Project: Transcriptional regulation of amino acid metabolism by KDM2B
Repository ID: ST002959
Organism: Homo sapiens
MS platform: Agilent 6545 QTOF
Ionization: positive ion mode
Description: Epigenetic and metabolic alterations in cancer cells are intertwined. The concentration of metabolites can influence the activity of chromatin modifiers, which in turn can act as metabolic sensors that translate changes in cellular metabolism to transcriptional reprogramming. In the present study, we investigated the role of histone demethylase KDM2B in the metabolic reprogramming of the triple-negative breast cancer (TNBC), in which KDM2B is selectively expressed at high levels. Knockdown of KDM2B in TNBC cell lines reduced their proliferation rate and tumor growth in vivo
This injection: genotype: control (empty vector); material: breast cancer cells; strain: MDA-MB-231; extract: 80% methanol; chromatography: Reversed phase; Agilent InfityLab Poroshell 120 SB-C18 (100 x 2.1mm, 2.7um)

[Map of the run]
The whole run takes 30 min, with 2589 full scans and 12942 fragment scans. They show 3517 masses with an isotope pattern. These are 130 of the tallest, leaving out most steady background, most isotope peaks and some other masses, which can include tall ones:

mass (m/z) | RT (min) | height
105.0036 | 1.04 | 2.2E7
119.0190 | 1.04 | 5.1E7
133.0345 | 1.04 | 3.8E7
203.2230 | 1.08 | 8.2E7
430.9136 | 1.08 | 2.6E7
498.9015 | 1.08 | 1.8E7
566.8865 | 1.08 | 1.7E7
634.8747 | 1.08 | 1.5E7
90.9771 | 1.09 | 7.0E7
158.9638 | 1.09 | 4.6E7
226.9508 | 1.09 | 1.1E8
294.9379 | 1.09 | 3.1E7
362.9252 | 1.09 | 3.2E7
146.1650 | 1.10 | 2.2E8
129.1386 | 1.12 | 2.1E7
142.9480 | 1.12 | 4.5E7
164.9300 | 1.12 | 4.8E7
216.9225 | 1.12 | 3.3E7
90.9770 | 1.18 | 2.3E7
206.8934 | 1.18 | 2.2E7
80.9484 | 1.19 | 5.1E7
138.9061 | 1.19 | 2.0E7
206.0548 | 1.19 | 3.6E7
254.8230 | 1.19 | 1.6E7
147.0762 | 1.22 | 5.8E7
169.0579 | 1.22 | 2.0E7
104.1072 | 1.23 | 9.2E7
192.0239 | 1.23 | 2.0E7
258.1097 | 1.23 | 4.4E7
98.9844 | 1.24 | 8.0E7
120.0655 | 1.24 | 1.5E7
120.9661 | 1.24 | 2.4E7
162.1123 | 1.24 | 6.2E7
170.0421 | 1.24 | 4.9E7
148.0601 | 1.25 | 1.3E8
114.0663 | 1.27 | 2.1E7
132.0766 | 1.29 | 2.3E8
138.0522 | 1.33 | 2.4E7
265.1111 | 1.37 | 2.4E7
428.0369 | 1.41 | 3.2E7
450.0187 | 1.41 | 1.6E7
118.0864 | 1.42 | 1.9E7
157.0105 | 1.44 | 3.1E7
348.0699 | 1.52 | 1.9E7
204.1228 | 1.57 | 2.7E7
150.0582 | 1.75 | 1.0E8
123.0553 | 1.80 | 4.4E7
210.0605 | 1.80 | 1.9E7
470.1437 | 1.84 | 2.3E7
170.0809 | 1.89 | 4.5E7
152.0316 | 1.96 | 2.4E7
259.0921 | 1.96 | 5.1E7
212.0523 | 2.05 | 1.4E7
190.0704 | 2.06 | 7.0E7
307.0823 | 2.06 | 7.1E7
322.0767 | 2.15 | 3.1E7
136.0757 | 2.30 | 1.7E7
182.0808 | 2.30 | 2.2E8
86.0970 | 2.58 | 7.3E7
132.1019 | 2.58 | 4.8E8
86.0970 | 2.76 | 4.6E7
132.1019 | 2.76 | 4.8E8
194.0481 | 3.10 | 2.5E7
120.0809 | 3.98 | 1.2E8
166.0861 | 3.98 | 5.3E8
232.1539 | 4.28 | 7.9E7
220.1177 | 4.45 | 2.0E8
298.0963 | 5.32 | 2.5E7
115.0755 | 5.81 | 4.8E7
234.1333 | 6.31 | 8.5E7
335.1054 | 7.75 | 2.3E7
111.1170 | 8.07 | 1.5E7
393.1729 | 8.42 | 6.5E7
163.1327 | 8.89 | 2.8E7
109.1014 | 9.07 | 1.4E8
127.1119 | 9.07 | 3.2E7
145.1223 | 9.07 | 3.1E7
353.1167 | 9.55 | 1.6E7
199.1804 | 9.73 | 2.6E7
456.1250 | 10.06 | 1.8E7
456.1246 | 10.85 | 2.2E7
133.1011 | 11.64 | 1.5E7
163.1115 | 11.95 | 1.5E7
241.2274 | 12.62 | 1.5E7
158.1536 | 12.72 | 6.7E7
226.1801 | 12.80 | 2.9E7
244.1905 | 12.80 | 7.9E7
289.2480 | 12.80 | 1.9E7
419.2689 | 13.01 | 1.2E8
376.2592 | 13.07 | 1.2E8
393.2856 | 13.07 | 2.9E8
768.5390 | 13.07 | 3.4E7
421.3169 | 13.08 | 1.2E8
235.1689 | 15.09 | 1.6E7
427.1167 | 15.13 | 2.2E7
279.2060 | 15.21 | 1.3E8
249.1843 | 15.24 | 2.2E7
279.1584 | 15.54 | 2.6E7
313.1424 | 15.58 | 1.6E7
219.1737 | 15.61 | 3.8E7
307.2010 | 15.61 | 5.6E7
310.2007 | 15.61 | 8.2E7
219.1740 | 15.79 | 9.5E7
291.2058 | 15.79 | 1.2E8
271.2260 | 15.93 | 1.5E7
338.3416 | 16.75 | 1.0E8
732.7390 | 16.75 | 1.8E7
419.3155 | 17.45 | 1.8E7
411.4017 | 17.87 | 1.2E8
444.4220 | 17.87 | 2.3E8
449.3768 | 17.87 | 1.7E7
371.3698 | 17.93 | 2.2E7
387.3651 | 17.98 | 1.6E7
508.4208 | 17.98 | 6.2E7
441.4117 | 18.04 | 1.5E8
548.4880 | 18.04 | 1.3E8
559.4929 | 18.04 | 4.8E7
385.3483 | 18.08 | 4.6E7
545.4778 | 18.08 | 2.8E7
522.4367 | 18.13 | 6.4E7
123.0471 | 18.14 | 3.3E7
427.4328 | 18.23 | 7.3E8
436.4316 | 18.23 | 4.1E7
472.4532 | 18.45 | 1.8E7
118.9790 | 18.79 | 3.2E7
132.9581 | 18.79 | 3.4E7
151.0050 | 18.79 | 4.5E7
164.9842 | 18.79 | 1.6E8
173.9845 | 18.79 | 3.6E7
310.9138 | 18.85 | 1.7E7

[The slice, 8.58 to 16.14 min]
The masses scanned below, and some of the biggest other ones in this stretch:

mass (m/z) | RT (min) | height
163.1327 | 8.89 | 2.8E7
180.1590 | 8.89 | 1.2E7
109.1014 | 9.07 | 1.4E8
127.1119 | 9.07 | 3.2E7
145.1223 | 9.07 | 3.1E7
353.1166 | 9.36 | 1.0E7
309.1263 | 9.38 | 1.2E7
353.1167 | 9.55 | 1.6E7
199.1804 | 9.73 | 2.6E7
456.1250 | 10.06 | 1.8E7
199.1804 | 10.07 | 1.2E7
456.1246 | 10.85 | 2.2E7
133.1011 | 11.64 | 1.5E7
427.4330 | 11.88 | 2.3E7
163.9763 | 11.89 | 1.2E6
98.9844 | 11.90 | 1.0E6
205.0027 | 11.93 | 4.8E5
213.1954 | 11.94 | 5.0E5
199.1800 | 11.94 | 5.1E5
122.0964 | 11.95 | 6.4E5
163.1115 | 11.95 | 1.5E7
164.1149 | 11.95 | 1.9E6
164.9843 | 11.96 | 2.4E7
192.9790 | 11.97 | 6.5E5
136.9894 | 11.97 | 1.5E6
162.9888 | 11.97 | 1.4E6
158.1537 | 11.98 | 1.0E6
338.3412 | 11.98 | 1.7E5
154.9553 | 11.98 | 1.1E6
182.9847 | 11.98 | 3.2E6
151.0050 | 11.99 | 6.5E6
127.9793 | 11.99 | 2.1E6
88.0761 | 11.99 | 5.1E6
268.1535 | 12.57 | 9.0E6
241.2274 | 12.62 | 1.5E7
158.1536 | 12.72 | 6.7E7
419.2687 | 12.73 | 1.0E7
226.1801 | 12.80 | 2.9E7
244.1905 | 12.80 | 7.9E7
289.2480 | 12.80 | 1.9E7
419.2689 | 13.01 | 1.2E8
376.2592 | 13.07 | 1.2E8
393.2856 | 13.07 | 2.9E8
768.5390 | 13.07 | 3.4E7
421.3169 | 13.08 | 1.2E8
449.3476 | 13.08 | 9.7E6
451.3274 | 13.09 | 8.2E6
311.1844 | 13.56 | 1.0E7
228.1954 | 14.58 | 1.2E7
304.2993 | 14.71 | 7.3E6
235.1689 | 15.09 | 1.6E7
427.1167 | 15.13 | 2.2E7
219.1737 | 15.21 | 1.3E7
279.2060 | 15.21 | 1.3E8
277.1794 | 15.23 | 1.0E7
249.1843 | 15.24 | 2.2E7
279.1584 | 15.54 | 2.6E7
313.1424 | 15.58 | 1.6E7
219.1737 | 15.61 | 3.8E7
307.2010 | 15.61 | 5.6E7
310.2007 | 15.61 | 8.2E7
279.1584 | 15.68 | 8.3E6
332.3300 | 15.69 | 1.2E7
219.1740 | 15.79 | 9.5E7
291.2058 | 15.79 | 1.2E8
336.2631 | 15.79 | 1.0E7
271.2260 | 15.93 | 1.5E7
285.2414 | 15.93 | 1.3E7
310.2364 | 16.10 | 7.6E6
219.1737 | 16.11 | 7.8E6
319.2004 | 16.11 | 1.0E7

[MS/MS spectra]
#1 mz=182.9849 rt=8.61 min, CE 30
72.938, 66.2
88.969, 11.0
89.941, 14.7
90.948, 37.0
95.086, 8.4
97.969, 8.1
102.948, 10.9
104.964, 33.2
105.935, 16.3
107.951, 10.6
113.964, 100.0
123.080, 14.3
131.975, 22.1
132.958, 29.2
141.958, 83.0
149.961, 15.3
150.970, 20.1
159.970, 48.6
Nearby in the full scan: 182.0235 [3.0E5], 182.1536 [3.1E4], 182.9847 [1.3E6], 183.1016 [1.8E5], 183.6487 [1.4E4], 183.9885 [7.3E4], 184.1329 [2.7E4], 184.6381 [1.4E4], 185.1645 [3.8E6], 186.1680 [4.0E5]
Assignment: Reads as inorganic or metal-containing ion. Confidence 0.80.

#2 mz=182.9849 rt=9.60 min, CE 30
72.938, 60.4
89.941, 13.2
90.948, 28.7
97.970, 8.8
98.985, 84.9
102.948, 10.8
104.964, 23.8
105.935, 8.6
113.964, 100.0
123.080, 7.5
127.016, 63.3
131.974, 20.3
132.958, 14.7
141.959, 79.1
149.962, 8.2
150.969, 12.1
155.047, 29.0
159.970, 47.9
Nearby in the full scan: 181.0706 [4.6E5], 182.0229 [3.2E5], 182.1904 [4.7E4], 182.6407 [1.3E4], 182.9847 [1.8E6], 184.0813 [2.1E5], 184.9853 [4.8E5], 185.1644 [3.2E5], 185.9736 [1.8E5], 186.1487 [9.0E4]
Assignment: Reads as inorganic or metal-containing ion. Confidence 0.80.

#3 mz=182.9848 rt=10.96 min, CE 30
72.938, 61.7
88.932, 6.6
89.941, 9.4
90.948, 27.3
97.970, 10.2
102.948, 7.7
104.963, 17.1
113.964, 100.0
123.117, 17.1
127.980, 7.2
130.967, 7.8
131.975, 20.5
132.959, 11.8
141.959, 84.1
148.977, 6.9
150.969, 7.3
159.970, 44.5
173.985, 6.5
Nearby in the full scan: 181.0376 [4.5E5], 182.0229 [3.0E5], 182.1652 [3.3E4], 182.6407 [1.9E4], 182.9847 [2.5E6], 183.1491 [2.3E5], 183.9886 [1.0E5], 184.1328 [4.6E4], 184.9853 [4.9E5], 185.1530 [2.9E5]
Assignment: Reads as inorganic or metal-containing ion. Confidence 0.80.

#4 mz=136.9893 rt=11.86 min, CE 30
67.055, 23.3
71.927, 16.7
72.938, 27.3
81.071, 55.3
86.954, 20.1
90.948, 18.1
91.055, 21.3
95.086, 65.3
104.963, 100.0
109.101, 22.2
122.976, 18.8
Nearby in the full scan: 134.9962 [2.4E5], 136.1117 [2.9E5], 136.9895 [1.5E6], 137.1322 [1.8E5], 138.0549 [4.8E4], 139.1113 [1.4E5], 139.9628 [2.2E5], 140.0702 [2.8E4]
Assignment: Likely iron adduct ion: FeC2H9O3+. Confidence 0.95.

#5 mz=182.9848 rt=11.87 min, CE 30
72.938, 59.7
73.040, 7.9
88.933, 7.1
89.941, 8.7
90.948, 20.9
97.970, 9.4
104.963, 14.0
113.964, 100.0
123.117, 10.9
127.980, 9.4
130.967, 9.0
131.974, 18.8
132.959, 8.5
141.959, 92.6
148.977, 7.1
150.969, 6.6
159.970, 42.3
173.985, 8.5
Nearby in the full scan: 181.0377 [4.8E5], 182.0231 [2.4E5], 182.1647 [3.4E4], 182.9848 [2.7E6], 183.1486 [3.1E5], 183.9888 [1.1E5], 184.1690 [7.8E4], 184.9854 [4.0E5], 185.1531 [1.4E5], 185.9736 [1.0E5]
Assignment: Reads as inorganic or metal-containing ion. Confidence 0.80.

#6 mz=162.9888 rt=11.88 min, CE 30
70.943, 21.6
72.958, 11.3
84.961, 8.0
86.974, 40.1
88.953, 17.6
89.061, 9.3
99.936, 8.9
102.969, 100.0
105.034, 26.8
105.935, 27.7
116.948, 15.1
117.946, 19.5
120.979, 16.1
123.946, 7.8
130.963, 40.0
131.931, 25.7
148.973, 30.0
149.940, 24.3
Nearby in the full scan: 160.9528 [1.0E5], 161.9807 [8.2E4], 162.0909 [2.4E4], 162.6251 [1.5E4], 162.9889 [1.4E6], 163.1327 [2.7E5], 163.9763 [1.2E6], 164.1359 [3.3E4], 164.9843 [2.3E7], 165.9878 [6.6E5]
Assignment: Reads as inorganic or metal-containing ion. Confidence 0.80.

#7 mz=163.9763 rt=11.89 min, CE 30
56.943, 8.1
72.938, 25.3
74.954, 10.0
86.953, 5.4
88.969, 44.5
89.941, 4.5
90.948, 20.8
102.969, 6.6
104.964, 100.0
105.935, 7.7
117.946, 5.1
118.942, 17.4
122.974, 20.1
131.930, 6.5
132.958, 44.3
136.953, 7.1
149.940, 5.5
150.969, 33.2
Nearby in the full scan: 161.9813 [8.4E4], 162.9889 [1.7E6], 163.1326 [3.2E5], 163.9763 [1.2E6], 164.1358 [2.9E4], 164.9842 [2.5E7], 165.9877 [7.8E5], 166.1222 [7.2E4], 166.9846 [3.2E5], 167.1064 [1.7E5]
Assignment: Reads as inorganic or metal-containing ion. Confidence 0.80.

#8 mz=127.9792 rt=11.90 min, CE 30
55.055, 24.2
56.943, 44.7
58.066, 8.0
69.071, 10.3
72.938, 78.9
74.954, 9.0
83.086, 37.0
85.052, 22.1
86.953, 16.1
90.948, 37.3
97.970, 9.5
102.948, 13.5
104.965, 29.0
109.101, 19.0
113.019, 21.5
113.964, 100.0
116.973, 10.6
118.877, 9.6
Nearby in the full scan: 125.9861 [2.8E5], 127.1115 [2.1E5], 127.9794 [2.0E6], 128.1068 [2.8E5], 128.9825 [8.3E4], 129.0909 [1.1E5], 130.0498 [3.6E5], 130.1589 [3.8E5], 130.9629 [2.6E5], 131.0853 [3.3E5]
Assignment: Reads as inorganic or metal-containing ion. Confidence 0.80.

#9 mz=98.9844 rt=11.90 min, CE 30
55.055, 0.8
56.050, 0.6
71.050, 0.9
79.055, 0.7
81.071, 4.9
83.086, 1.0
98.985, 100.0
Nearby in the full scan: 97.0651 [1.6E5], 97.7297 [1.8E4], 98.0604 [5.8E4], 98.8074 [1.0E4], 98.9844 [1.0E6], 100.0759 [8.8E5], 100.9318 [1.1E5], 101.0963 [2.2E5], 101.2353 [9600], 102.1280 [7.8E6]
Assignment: Unknown.

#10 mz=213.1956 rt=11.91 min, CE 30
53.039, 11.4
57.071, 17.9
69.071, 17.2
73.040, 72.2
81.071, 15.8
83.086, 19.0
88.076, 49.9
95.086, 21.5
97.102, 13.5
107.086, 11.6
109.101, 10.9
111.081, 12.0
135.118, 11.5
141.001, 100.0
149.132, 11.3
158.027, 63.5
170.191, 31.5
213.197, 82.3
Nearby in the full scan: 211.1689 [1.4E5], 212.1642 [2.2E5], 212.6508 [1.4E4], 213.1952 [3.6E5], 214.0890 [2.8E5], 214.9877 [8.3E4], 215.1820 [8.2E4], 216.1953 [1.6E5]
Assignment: C12H25N2O+; most likely C12H24N2O as [M+H]+. No structure assigned. Confidence 0.79.
Chance of each structure for C12H24N2O [M+H]+:
- CCCCCCCCC=CCNC(N)=O (in silico) (11%)
- 5-nonyl-4,5-dihydro-1,3-oxazol-2-amine, CCCCCCCCCC1CN=C(N)O1 (3%)
- not listed (86%)
Peak assignments:
- 213.197 = C12H25N2O+ precursor
- 170.191 = C11H24N+
- 149.132 = C11H17+
- 135.118 = C10H15+
- 111.081 = C7H11O+
- 109.101 = C8H13+
- 107.086 = C8H11+
- 97.102 = C7H13+
- 95.086 = C7H11+
- 88.076 = C4H10NO+
- 83.086 = C6H11+
- 81.071 = C6H9+
- 73.040 = C2H5N2O+
- 69.071 = C5H9+
- 57.071 = C4H9+
- 53.039 = C4H5+

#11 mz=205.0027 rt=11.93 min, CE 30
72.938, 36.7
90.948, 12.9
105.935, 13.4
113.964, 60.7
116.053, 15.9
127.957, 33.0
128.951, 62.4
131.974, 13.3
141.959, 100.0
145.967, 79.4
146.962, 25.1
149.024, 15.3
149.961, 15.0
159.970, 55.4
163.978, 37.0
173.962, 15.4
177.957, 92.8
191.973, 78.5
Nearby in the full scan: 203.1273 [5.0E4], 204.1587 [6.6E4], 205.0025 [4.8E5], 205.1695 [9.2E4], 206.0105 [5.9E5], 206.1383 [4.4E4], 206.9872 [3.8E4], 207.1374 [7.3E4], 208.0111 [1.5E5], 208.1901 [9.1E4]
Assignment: Reads as inorganic or metal-containing ion. Confidence 0.80.

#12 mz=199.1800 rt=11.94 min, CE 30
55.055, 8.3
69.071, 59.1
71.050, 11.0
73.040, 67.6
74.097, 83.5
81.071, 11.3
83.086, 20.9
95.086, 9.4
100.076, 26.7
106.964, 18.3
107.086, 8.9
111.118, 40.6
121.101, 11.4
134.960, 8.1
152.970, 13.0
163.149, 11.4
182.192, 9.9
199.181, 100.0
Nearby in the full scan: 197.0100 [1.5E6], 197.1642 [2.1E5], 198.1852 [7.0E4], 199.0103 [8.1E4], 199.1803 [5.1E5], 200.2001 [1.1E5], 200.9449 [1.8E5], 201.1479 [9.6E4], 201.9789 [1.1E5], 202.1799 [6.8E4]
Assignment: C11H23N2O+; most likely C11H22N2O as [M+H]+. No structure assigned. Confidence 0.90.
Chance of each structure for C11H22N2O [M+H]+:
- 3-cyclohexyl-1,1-diethylurea, CCN(CC)C(=O)NC1CCCCC1 (10%)
- not listed (90%)
Peak assignments:
- 199.181 = C11H23N2O+ precursor
- 121.101 = C9H13+
- 111.118 = C8H15+
- 107.086 = C8H11+
- 100.076 = C5H10NO+
- 95.086 = C7H11+
- 83.086 = C6H11+
- 81.071 = C6H9+
- 74.097 = C4H12N+
- 73.040 = C2H5N2O+
- 71.050 = C4H7O+
- 69.071 = C5H9+
- 55.055 = C4H7+

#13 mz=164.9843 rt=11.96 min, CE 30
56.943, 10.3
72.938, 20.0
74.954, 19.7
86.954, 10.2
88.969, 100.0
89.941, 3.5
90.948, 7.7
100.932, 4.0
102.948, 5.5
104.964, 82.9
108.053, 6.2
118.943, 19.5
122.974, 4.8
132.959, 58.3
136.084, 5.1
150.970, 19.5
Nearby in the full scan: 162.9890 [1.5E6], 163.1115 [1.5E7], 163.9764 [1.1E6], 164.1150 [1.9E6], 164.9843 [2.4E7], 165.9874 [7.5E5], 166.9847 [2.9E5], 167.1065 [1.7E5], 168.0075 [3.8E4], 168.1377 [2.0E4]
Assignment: Reads as inorganic or metal-containing ion. Confidence 0.80.

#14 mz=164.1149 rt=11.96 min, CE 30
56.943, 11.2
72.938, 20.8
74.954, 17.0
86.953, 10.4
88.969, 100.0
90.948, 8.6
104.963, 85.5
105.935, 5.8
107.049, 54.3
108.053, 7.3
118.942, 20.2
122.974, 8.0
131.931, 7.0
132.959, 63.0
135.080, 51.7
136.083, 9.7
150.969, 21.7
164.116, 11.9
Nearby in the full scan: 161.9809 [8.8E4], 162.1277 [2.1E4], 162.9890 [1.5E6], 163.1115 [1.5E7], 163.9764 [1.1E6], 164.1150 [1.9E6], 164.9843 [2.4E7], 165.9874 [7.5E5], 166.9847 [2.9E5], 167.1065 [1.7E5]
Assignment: Ion formula C11H15O+; adduct and structure open. What was isolated is the M+1 isotope of that ion.

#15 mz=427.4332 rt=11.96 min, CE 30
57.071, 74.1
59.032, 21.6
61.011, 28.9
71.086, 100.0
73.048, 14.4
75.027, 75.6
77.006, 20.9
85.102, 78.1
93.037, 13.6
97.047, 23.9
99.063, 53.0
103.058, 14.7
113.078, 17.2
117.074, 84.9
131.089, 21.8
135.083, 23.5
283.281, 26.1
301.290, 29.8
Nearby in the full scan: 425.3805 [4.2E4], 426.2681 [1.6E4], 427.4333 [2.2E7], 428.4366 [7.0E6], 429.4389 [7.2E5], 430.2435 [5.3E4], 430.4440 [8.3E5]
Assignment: By mass alone: 85.102 C6H13+, 71.086 C5H11+.

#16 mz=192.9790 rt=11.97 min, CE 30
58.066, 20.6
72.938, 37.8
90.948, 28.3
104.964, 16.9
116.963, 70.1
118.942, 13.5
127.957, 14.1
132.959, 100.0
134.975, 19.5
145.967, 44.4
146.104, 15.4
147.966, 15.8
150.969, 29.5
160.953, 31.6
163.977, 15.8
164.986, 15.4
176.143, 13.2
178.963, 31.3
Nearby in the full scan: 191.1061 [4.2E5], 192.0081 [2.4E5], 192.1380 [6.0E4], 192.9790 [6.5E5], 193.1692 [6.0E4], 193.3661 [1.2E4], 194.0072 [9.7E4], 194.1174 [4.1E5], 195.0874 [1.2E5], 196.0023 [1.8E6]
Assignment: Reads as inorganic or metal-containing ion. Confidence 0.80.

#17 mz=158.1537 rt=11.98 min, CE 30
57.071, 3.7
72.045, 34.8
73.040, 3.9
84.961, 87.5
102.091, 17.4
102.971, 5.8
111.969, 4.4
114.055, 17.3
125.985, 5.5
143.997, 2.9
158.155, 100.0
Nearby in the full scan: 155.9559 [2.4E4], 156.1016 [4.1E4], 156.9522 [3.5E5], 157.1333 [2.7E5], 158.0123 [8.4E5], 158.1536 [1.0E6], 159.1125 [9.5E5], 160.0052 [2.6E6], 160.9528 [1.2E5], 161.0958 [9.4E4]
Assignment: C9H20NO+; most likely C9H19NO as [M+H]+. No structure assigned.

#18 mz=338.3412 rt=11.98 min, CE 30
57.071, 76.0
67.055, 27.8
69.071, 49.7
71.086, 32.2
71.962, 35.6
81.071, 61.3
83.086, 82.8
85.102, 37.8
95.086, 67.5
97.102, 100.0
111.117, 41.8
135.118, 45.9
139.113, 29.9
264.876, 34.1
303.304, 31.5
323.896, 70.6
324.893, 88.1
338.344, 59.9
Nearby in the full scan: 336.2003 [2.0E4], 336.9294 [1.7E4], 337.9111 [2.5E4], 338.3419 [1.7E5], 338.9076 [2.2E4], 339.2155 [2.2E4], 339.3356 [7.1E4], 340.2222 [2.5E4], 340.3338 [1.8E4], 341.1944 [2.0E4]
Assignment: Tentatively the lipid FA 22:1 amide (C22H43NO, [M+H]+). Confidence 0.64.
Peak assignments:
- 338.344 = C22H44NO+ precursor
- 139.113 = C9H15O+
- 135.118 = C10H15+
- 111.117 = C8H15+
- 97.102 = C7H13+
- 95.086 = C7H11+
- 85.102 = C6H13+
- 83.086 = C6H11+
- 81.071 = C6H9+
- 71.086 = C5H11+
- 69.071 = C5H9+
- 67.055 = C5H7+
- 57.071 = C4H9+

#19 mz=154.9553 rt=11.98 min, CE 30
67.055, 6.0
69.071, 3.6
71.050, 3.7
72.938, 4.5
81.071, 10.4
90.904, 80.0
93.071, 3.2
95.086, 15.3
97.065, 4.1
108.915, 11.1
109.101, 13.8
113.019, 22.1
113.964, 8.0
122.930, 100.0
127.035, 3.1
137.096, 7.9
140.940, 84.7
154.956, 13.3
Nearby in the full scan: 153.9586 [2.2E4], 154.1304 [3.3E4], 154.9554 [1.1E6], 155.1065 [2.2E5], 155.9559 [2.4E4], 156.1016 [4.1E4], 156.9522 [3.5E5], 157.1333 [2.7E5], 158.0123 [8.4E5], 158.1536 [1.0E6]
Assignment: Neutral losses: CH4O to 122.930, C2H6O to 108.915.

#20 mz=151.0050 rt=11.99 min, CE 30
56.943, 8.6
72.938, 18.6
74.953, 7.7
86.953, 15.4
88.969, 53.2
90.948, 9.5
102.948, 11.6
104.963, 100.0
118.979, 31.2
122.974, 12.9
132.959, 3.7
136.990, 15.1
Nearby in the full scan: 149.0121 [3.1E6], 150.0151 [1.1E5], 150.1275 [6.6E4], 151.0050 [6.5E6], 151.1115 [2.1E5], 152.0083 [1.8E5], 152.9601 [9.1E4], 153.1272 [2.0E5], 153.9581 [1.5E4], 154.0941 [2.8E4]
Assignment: Reads as inorganic or metal-containing ion. Confidence 0.80.

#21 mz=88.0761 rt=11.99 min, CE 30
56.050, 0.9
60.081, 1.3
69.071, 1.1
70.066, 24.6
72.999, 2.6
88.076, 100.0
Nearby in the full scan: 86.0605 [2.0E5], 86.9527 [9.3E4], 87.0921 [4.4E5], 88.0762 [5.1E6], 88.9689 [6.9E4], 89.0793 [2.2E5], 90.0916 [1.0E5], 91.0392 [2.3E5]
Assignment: Ion formula C4H10NO+; adduct and structure open. Confidence 0.92.
Chance of each structure:
- Diethanolamine, OCCNCCO as [M+H-H2O]+ (28%)
- 1,2-dimethylaziridin-2-ol, CN1CC1(C)O as [M+H]+ (5%)
- 2-(1-Aziridinyl)ethanol, OCCN1CC1 as [M+H]+ (4%)
- not listed (63%)
Peak assignments:
- 88.076 = C4H10NO+ precursor
- 70.066 = C4H8N+
- 60.081 = C3H10N+

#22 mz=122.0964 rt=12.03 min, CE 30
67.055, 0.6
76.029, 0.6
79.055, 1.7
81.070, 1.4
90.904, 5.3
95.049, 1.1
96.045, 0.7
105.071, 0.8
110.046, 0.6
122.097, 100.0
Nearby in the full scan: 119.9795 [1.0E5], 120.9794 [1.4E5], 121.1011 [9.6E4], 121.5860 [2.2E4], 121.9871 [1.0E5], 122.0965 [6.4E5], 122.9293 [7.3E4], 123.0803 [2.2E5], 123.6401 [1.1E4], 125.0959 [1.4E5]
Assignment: Ion formula C8H12N+; adduct and structure open.

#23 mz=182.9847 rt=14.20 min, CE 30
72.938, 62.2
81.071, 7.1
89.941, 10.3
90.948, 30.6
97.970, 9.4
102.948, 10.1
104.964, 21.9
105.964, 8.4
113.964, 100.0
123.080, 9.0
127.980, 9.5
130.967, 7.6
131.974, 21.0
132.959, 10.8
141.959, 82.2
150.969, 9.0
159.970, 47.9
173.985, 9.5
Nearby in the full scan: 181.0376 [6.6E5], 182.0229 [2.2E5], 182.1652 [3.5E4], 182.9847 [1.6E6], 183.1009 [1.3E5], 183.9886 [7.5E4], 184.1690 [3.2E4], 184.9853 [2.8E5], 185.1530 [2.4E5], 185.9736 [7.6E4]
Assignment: Reads as inorganic or metal-containing ion. Confidence 0.80.

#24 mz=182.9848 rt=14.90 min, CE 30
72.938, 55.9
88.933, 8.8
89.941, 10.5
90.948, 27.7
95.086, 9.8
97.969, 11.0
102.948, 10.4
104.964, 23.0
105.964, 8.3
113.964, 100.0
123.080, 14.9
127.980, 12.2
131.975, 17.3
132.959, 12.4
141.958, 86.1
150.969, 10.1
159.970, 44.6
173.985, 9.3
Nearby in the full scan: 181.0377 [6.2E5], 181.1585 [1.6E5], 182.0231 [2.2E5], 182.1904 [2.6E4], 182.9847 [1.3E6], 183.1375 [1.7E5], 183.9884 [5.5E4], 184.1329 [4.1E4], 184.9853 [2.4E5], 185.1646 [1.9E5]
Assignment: Reads as inorganic or metal-containing ion. Confidence 0.80.

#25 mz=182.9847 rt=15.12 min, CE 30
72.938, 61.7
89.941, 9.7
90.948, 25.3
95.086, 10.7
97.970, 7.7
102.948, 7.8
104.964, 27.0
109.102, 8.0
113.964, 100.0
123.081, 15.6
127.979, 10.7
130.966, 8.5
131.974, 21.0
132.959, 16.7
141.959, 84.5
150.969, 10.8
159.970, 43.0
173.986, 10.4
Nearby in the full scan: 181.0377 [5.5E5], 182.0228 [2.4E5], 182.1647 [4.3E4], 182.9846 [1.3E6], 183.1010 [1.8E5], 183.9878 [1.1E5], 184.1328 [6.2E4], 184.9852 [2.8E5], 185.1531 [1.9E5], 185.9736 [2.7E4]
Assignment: Reads as inorganic or metal-containing ion. Confidence 0.80.

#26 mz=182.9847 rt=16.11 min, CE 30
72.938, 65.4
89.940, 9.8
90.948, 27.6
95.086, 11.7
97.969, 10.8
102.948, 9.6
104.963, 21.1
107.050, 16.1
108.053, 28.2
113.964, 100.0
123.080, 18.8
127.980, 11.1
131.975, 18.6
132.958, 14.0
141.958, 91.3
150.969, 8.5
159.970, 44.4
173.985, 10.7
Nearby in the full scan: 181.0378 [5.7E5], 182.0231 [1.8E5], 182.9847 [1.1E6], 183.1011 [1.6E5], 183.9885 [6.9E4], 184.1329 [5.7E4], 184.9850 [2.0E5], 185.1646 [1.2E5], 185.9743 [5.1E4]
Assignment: Reads as inorganic or metal-containing ion. Confidence 0.80.

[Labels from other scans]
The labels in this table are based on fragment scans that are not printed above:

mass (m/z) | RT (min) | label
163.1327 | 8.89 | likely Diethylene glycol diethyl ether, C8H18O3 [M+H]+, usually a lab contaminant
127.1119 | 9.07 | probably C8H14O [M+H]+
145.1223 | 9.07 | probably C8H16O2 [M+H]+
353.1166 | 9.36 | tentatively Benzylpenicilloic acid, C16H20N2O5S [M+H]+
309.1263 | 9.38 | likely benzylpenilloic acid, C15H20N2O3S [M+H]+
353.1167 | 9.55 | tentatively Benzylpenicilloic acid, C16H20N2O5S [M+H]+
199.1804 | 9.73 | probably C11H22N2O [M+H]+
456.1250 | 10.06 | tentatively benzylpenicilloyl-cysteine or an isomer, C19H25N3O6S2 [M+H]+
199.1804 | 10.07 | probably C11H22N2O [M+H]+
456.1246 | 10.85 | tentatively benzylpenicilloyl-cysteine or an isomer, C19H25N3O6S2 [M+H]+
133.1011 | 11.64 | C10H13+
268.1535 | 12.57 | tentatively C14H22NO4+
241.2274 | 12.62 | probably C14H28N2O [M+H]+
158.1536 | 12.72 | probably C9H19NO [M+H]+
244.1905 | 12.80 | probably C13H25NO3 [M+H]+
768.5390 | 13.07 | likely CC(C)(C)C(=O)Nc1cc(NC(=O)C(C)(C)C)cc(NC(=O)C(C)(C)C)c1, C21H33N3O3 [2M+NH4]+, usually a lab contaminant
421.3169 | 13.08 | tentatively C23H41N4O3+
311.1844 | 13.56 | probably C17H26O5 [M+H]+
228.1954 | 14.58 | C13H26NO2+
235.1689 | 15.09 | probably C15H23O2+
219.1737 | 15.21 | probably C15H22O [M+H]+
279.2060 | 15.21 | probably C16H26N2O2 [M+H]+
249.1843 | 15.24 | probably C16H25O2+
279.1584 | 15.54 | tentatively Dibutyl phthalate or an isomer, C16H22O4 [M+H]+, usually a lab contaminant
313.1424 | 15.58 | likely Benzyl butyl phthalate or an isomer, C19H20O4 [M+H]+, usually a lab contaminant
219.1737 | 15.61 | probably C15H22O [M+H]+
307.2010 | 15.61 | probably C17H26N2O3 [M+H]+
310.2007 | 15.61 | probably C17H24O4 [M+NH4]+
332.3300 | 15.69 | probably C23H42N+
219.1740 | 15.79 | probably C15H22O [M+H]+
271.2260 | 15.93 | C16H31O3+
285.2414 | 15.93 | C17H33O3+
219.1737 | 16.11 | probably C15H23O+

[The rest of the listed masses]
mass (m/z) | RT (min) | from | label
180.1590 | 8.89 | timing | probably [M+NH4]+ of the molecule that gives 163.1327 (likely Diethylene glycol diethyl ether), usually a lab contaminant
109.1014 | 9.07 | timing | probably [M+H-2H2O]+ of the molecule that gives 145.1223 (C8H16O2)
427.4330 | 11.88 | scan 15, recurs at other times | unknown (perhaps background, or a peak's tail)
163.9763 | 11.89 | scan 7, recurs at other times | probably an inorganic or metal-containing ion (perhaps background, or a peak's tail)
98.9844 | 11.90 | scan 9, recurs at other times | unknown (perhaps background, or a peak's tail)
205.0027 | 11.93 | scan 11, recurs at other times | probably an inorganic or metal-containing ion (perhaps background, or a peak's tail)
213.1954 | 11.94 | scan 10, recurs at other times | probably C12H24N2O [M+H]+ (perhaps background, or a peak's tail)
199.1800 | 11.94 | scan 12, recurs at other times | probably C11H22N2O [M+H]+ (perhaps background, or a peak's tail)
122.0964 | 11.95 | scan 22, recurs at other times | probably C8H12N+ (perhaps background, or a peak's tail)
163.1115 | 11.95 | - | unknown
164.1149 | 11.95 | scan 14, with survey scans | probably an isotope peak of 163.1115
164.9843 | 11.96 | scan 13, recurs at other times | probably an inorganic or metal-containing ion (perhaps background, or a peak's tail)
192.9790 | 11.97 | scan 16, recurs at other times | probably an inorganic or metal-containing ion (perhaps background, or a peak's tail)
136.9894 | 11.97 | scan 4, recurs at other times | probably an iron adduct ion (perhaps background, or a peak's tail)
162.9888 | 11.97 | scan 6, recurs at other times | probably an inorganic or metal-containing ion (perhaps background, or a peak's tail)
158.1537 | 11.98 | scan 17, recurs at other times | probably C9H19NO [M+H]+ (perhaps background, or a peak's tail)
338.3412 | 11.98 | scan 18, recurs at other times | tentatively FA 22:1 amide, C22H43NO [M+H]+, usually a lab contaminant (perhaps background, or a peak's tail)
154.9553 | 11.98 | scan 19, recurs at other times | unknown (perhaps background, or a peak's tail)
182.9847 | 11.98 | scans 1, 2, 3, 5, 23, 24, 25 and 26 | probably an inorganic or metal-containing ion
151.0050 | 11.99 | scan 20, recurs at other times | probably an inorganic or metal-containing ion (perhaps background, or a peak's tail)
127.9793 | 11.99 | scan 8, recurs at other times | probably an inorganic or metal-containing ion (perhaps background, or a peak's tail)
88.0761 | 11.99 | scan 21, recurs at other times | C4H10NO+ (perhaps background, or a peak's tail)
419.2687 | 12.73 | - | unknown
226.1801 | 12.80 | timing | probably [M+H-H2O]+ of the molecule that gives 244.1905 (C13H25NO3)
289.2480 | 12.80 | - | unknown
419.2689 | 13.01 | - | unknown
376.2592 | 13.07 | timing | probably [M+H]+ of the molecule that gives 768.5390 (C21H33N3O3), usually a lab contaminant
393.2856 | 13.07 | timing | probably [M+NH4]+ of the molecule that gives 768.5390 (C21H33N3O3), usually a lab contaminant
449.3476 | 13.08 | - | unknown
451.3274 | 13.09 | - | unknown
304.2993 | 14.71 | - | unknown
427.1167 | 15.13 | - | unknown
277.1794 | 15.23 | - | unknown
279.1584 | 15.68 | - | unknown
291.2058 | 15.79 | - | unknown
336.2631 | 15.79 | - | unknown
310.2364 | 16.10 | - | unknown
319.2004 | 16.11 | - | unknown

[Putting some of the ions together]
- At 8.89 min, 2 masses probably come from one molecule, likely Diethylene glycol diethyl ether (C8H18O3), usually a lab contaminant: 163.1327 [M+H]+ and 180.1590 [M+NH4]+.
- At 9.07 min, 2 masses probably come from one molecule, C8H16O2: 145.1223 [M+H]+ and 109.1014 [M+H-2H2O]+.
- At 12.80 min, 2 masses probably come from one molecule, C13H25NO3: 244.1905 [M+H]+ and 226.1801 [M+H-H2O]+.
- At 13.07 min, 3 masses probably come from one molecule, likely CC(C)(C)C(=O)Nc1cc(NC(=O)C(C)(C)C)cc(NC(=O)C(C)(C)C)c1 (C21H33N3O3), usually a lab contaminant: 768.5390 [2M+NH4]+, 376.2592 [M+H]+ and 393.2856 [M+NH4]+.